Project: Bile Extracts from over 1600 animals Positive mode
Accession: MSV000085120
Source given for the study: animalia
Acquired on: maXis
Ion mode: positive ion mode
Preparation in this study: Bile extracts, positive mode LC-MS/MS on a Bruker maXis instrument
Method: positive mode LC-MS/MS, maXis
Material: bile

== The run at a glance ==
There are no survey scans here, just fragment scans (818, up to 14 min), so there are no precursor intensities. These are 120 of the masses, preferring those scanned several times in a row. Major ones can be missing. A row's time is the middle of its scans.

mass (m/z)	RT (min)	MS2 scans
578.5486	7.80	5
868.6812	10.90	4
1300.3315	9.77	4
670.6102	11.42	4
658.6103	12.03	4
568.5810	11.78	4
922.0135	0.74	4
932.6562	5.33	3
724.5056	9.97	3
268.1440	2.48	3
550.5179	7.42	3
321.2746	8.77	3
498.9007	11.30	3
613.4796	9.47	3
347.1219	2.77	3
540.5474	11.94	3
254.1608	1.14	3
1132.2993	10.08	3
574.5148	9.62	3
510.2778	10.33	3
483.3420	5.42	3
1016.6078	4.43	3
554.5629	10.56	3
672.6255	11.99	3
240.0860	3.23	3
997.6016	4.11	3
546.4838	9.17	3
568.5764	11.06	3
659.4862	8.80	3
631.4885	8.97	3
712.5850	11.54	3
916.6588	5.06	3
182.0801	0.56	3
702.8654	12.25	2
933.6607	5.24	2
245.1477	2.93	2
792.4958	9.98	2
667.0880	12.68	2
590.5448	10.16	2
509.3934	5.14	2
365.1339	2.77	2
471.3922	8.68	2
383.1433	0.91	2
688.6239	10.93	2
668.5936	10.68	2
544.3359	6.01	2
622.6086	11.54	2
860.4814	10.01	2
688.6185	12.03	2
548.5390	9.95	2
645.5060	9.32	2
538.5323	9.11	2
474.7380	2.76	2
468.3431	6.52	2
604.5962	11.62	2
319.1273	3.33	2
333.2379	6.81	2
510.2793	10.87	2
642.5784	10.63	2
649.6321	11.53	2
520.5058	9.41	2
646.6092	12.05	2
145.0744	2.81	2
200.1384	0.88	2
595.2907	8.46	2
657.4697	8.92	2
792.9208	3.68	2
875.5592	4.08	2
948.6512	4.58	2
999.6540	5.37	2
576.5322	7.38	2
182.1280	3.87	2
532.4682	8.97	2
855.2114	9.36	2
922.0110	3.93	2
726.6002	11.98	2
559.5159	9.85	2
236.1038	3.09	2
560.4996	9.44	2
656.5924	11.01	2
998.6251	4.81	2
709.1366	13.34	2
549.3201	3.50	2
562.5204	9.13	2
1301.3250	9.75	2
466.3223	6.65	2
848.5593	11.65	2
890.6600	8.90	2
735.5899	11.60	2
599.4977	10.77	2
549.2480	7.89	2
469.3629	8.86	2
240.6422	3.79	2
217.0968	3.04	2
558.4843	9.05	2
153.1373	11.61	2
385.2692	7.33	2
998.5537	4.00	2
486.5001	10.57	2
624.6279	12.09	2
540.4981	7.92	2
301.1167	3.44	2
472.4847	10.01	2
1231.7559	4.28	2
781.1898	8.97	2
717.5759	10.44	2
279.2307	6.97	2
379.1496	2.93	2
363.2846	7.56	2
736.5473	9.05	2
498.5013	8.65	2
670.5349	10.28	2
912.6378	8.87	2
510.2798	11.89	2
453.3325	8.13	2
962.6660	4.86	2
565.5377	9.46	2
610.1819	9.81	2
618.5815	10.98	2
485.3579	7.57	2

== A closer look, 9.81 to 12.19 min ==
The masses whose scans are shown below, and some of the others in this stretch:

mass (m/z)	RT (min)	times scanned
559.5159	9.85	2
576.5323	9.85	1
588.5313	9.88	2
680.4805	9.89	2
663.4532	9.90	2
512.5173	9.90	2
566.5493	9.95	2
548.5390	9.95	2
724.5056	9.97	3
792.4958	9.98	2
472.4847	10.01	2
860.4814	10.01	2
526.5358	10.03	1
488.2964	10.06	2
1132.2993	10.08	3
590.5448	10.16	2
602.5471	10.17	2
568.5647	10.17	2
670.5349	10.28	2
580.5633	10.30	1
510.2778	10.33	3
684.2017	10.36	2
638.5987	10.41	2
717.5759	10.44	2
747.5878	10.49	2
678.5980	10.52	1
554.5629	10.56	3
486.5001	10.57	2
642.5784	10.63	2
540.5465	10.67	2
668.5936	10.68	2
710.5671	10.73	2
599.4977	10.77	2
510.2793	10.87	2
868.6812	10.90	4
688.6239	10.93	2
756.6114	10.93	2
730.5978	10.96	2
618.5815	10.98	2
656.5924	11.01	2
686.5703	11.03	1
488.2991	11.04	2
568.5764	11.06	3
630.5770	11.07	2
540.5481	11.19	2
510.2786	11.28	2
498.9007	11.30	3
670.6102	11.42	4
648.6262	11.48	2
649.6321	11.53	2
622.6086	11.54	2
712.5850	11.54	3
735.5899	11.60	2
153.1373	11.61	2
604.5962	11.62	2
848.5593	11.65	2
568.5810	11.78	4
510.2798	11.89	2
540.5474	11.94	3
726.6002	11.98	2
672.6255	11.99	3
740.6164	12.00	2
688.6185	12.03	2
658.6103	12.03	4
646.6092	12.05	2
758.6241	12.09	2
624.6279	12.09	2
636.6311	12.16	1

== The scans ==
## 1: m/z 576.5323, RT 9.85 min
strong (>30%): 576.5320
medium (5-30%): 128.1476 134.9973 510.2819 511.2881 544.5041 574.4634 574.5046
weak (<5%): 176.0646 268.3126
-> Losses from the precursor: CH4O to 544.5041.

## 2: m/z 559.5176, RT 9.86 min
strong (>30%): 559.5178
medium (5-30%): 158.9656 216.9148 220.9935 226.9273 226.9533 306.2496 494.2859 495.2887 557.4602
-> Likely inorganic or metal-containing ion. A better scan would help confirm this. Estimated probability 0.78.

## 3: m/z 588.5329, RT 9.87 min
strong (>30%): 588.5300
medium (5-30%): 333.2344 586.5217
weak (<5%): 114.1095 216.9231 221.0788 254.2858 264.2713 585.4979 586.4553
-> Composition C36H71NNaO3+; not identified further. Another ion of the same compound would help confirm this.

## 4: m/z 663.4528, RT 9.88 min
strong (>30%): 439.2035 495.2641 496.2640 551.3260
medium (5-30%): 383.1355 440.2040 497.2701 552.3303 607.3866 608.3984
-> Level 2: Tris(2,4-di-tert-butylphenyl)phosphate | C42H63O4P | [M+H]+ | CC(C)(C)c1ccc(OP(=O)(Oc2ccc(C(C)(C)C)cc2C(C)(C)C)Oc2ccc(C(C)(C)C)cc2C(C)(C)C)c(C(C)(C)C)c1.
Fragment ions:
- 439.2035 C26H32O4P+
- 495.2641 C30H40O4P+
- 551.3260 C34H48O4P+
- 607.3866 C38H56O4P+

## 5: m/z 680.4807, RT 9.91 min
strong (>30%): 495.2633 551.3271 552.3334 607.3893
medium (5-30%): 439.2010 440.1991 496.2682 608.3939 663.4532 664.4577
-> Comes out with scan 4, and the two masses fit one molecule, C42H63O4P, as [M+H]+ there and [M+NH4]+ here. Likely Tris(2,4-di-tert-butylphenyl)phosphate, CC(C)(C)c1ccc(OP(=O)(Oc2ccc(C(C)(C)C)cc2C(C)(C)C)Oc2ccc(C(C)(C)C)cc2C(C)(C)C)c(C(C)(C)C)c1 (C42H63O4P, [M+NH4]+). Estimated probability 0.80. Class: Organic phosphoric acids and derivatives.
Fragment ions:
- 439.2010 C26H32O4P+
- 440.1991 C25H31NO4P+
- 495.2633 C30H40O4P+
- 551.3271 C34H48O4P+
- 607.3893 C38H56O4P+
- 663.4532 C42H64O4P+
Possible structures for C42H63O4P [M+NH4]+ (probability):
- 80% Tris(2,4-di-tert-butylphenyl)phosphate, CC(C)(C)c1ccc(OP(=O)(Oc2ccc(C(C)(C)C)cc2C(C)(C)C)Oc2ccc(C(C)(C)C)cc2C(C)(C)C)c(C(C)(C)C)c1
- 20% none of these

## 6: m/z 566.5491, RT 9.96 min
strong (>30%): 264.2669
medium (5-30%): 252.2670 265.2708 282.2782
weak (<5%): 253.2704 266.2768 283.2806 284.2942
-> ceramide; Cer 18:1;O2/18:0; C36H71NO3; [M+H]+.
Fragment ions:
- 252.2670 C17H34N+
- 264.2669 C18H34N+
- 282.2782 C18H36NO+

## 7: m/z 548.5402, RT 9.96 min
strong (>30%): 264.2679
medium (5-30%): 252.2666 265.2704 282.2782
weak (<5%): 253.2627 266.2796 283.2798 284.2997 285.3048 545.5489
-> Comes out with scan 6, and the two masses fit one molecule, C36H71NO3, as [M+H]+ there and [M+H-H2O]+ here. Level 3: Cer 18:1;O2/18:0 | C36H71NO3 | [M+H-H2O]+.
Fragment ions:
- 252.2666 C17H34N+
- 264.2679 C18H34N+
- 282.2782 C18H36NO+

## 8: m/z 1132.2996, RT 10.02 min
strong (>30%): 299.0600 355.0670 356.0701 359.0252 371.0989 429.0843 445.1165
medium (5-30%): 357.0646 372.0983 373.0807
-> Likely siloxane background ion. Estimated probability 0.95.

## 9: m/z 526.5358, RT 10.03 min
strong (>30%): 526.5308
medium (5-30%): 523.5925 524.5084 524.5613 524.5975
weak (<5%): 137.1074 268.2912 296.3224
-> Tentative composition C34H70NO2+. The selected precursor is its M+2 isotope peak.

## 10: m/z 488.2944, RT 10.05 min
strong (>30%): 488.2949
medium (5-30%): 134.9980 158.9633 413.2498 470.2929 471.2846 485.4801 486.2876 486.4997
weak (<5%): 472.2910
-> Tentative composition C26H43NNaO6+. A better scan would help confirm this.

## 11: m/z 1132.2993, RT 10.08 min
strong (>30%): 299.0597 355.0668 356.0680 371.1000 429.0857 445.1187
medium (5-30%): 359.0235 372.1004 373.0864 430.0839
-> Likely siloxane background ion. Estimated probability 0.95.

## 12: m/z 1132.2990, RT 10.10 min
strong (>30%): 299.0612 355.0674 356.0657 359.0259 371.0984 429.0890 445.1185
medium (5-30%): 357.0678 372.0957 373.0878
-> Likely siloxane background ion. Estimated probability 0.95.

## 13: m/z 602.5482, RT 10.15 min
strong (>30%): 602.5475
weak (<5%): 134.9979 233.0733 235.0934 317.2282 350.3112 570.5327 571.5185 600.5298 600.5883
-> Tentative composition C37H73NNaO3+. Another ion of the same compound would help confirm this.

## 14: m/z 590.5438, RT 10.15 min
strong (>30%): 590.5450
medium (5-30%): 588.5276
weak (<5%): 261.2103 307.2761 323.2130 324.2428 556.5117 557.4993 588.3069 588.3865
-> Likely inorganic or metal-containing ion. A better scan would help confirm this. Estimated probability 0.78.

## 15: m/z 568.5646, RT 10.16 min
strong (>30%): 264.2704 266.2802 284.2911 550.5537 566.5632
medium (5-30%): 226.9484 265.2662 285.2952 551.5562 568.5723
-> Composition C36H74NO3+; not identified further.

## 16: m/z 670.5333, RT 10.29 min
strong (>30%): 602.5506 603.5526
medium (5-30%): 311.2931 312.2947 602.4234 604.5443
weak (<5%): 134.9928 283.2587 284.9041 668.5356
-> Likely inorganic or metal-containing ion. A better scan would help confirm this. Estimated probability 0.78.

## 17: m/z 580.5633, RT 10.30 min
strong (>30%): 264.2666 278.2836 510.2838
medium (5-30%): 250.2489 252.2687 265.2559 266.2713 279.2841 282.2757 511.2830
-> [M+H]+ of Cer 37:1;O2, C37H73NO3 (rule-based lipid annotation).
Fragment ions:
- 252.2687 C17H34N+
- 264.2666 C18H34N+
- 278.2836 C19H36N+
- 282.2757 C18H36NO+

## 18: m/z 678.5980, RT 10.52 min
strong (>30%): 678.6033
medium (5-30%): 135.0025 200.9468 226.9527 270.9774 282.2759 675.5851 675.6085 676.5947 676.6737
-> Likely inorganic or metal-containing ion. A better scan would help confirm this. Estimated probability 0.78.

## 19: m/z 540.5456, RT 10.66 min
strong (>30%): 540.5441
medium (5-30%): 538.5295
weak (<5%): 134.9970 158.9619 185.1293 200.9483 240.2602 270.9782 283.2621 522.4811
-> Likely inorganic or metal-containing ion. Estimated probability 0.80.

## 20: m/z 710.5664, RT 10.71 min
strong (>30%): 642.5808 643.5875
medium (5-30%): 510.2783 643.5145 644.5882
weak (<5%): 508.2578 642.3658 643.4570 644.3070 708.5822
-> Tentative composition C43H77NNaO5+. Another ion of the same compound would help confirm this. Estimated probability 0.56.

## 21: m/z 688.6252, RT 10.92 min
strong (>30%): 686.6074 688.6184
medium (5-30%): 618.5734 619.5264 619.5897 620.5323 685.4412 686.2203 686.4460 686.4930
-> Tentative composition C42H83NNaO4+. Another ion of the same compound would help confirm this.

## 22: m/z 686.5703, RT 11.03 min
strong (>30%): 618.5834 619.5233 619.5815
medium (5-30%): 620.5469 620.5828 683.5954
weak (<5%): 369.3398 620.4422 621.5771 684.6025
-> Likely inorganic or metal-containing ion. Estimated probability 0.80.

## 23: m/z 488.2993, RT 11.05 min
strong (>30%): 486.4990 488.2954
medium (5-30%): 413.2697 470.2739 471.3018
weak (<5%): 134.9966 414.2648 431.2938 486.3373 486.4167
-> Tentative composition C26H43NNaO6+. A better scan would help confirm this.

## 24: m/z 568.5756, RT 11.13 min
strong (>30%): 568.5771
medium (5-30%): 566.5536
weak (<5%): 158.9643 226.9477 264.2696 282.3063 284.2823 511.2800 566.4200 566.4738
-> Likely inorganic or metal-containing ion. Estimated probability 0.80.

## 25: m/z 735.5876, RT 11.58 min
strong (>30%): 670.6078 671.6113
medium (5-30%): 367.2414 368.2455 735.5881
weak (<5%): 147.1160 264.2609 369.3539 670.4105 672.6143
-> Tentative composition C46H80NaO5+. A better scan would help confirm this.

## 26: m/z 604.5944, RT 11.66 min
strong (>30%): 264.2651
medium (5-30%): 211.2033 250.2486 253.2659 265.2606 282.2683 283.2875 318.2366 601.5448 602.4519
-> Likely the lipid Cer 40:1;O2 (C40H79NO3, [M+H-H2O]+). Estimated probability 0.81.
Fragment ions:
- 211.2033 C14H27O+
- 264.2651 C18H34N+

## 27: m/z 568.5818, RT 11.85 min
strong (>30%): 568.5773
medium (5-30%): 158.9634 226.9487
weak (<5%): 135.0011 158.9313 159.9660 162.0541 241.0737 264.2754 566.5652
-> Likely inorganic or metal-containing ion. Estimated probability 0.80.

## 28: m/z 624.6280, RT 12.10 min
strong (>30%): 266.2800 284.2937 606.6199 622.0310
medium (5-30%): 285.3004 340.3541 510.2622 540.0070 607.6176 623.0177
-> Losses from the precursor: H2O to 606.6199.

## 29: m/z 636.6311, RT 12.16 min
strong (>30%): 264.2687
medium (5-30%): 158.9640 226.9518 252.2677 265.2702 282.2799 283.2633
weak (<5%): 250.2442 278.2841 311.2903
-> Likely formula C41H81NO3 ([M+H]+, ion C41H82NO3+). Estimated probability 0.96.
Fragment ions:
- 252.2677 C17H34N+
- 264.2687 C18H34N+
- 278.2841 C19H36N+
- 282.2799 C18H36NO+
- 283.2633 C18H35O2+

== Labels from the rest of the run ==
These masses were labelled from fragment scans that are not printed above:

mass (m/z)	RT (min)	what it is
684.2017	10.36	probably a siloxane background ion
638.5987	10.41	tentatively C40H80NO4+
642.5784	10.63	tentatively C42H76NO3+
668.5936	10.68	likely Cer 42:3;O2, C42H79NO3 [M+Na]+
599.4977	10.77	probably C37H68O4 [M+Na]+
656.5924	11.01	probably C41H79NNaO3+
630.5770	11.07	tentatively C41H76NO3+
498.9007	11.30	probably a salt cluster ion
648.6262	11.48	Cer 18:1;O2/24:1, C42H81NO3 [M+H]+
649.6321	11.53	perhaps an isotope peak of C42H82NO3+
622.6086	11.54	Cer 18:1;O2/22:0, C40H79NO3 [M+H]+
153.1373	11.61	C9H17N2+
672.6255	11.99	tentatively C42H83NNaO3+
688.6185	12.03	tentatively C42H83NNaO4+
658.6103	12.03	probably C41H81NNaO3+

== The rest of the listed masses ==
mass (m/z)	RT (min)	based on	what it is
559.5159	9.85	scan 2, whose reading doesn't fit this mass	unassigned
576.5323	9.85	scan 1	unassigned
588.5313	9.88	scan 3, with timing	probably [M+Na]+ of the molecule that gives 566.5493 (Cer 18:1;O2/18:0)
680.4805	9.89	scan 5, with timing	probably [M+NH4]+ of the molecule that gives 663.4532 (putatively Tris(2,4-di-tert-butylphenyl)phosphate), usually a lab contaminant
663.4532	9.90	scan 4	putatively Tris(2,4-di-tert-butylphenyl)phosphate, C42H63O4P [M+H]+, usually a lab contaminant
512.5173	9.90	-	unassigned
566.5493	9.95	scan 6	Cer 18:1;O2/18:0, C36H71NO3 [M+H]+
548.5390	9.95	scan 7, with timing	probably [M+H-H2O]+ of the molecule that gives 566.5493 (Cer 18:1;O2/18:0)
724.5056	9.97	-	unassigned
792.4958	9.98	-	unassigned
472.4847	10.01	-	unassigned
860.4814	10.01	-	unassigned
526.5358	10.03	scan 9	perhaps an isotope peak of C34H70NO2+
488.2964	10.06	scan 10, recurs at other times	tentatively C26H43NNaO6+ (perhaps background, or a peak's tail)
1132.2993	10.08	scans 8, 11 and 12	probably a siloxane background ion
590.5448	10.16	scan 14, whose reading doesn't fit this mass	unassigned
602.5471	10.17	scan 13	tentatively C37H73NNaO3+
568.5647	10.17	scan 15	probably C36H74NO3+
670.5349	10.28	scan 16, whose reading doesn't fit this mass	unassigned
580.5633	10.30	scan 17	Cer 37:1;O2, C37H73NO3 [M+H]+
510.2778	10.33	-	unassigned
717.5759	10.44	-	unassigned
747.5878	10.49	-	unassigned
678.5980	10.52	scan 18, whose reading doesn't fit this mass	unassigned
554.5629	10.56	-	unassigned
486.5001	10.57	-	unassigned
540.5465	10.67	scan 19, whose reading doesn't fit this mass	unassigned
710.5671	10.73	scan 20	tentatively C43H77NNaO5+
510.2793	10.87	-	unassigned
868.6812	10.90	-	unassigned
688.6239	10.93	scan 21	tentatively C42H83NNaO4+
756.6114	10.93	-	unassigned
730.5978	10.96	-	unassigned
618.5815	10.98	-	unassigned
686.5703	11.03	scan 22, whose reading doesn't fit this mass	unassigned
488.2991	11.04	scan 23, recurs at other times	tentatively C26H43NNaO6+ (perhaps background, or a peak's tail)
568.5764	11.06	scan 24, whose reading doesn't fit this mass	unassigned
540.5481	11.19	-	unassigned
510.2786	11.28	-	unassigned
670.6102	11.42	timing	probably [M+Na]+ of the molecule that gives 648.6262 (Cer 18:1;O2/24:1)
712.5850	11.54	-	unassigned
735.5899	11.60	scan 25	tentatively C46H80NaO5+
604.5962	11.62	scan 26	likely Cer 40:1;O2, C40H79NO3 [M+H-H2O]+
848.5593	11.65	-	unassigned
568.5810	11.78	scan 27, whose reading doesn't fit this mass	unassigned
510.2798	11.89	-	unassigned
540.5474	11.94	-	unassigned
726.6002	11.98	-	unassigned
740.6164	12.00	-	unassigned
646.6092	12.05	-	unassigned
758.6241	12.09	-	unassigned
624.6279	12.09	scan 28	unassigned
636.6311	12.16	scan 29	probably C41H81NO3 [M+H]+

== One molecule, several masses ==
- At 9.90 min, 2 masses probably come from one molecule, putatively Tris(2,4-di-tert-butylphenyl)phosphate (C42H63O4P), usually a lab contaminant: 663.4532 [M+H]+ and 680.4805 [M+NH4]+.
- At 9.95 min, 3 masses probably come from one molecule, Cer 18:1;O2/18:0 (C36H71NO3): 566.5493 [M+H]+, 588.5313 [M+Na]+ and 548.5390 [M+H-H2O]+.
- At 11.48 min, 2 masses probably come from one molecule, Cer 18:1;O2/24:1 (C42H81NO3): 648.6262 [M+H]+ and 670.6102 [M+Na]+.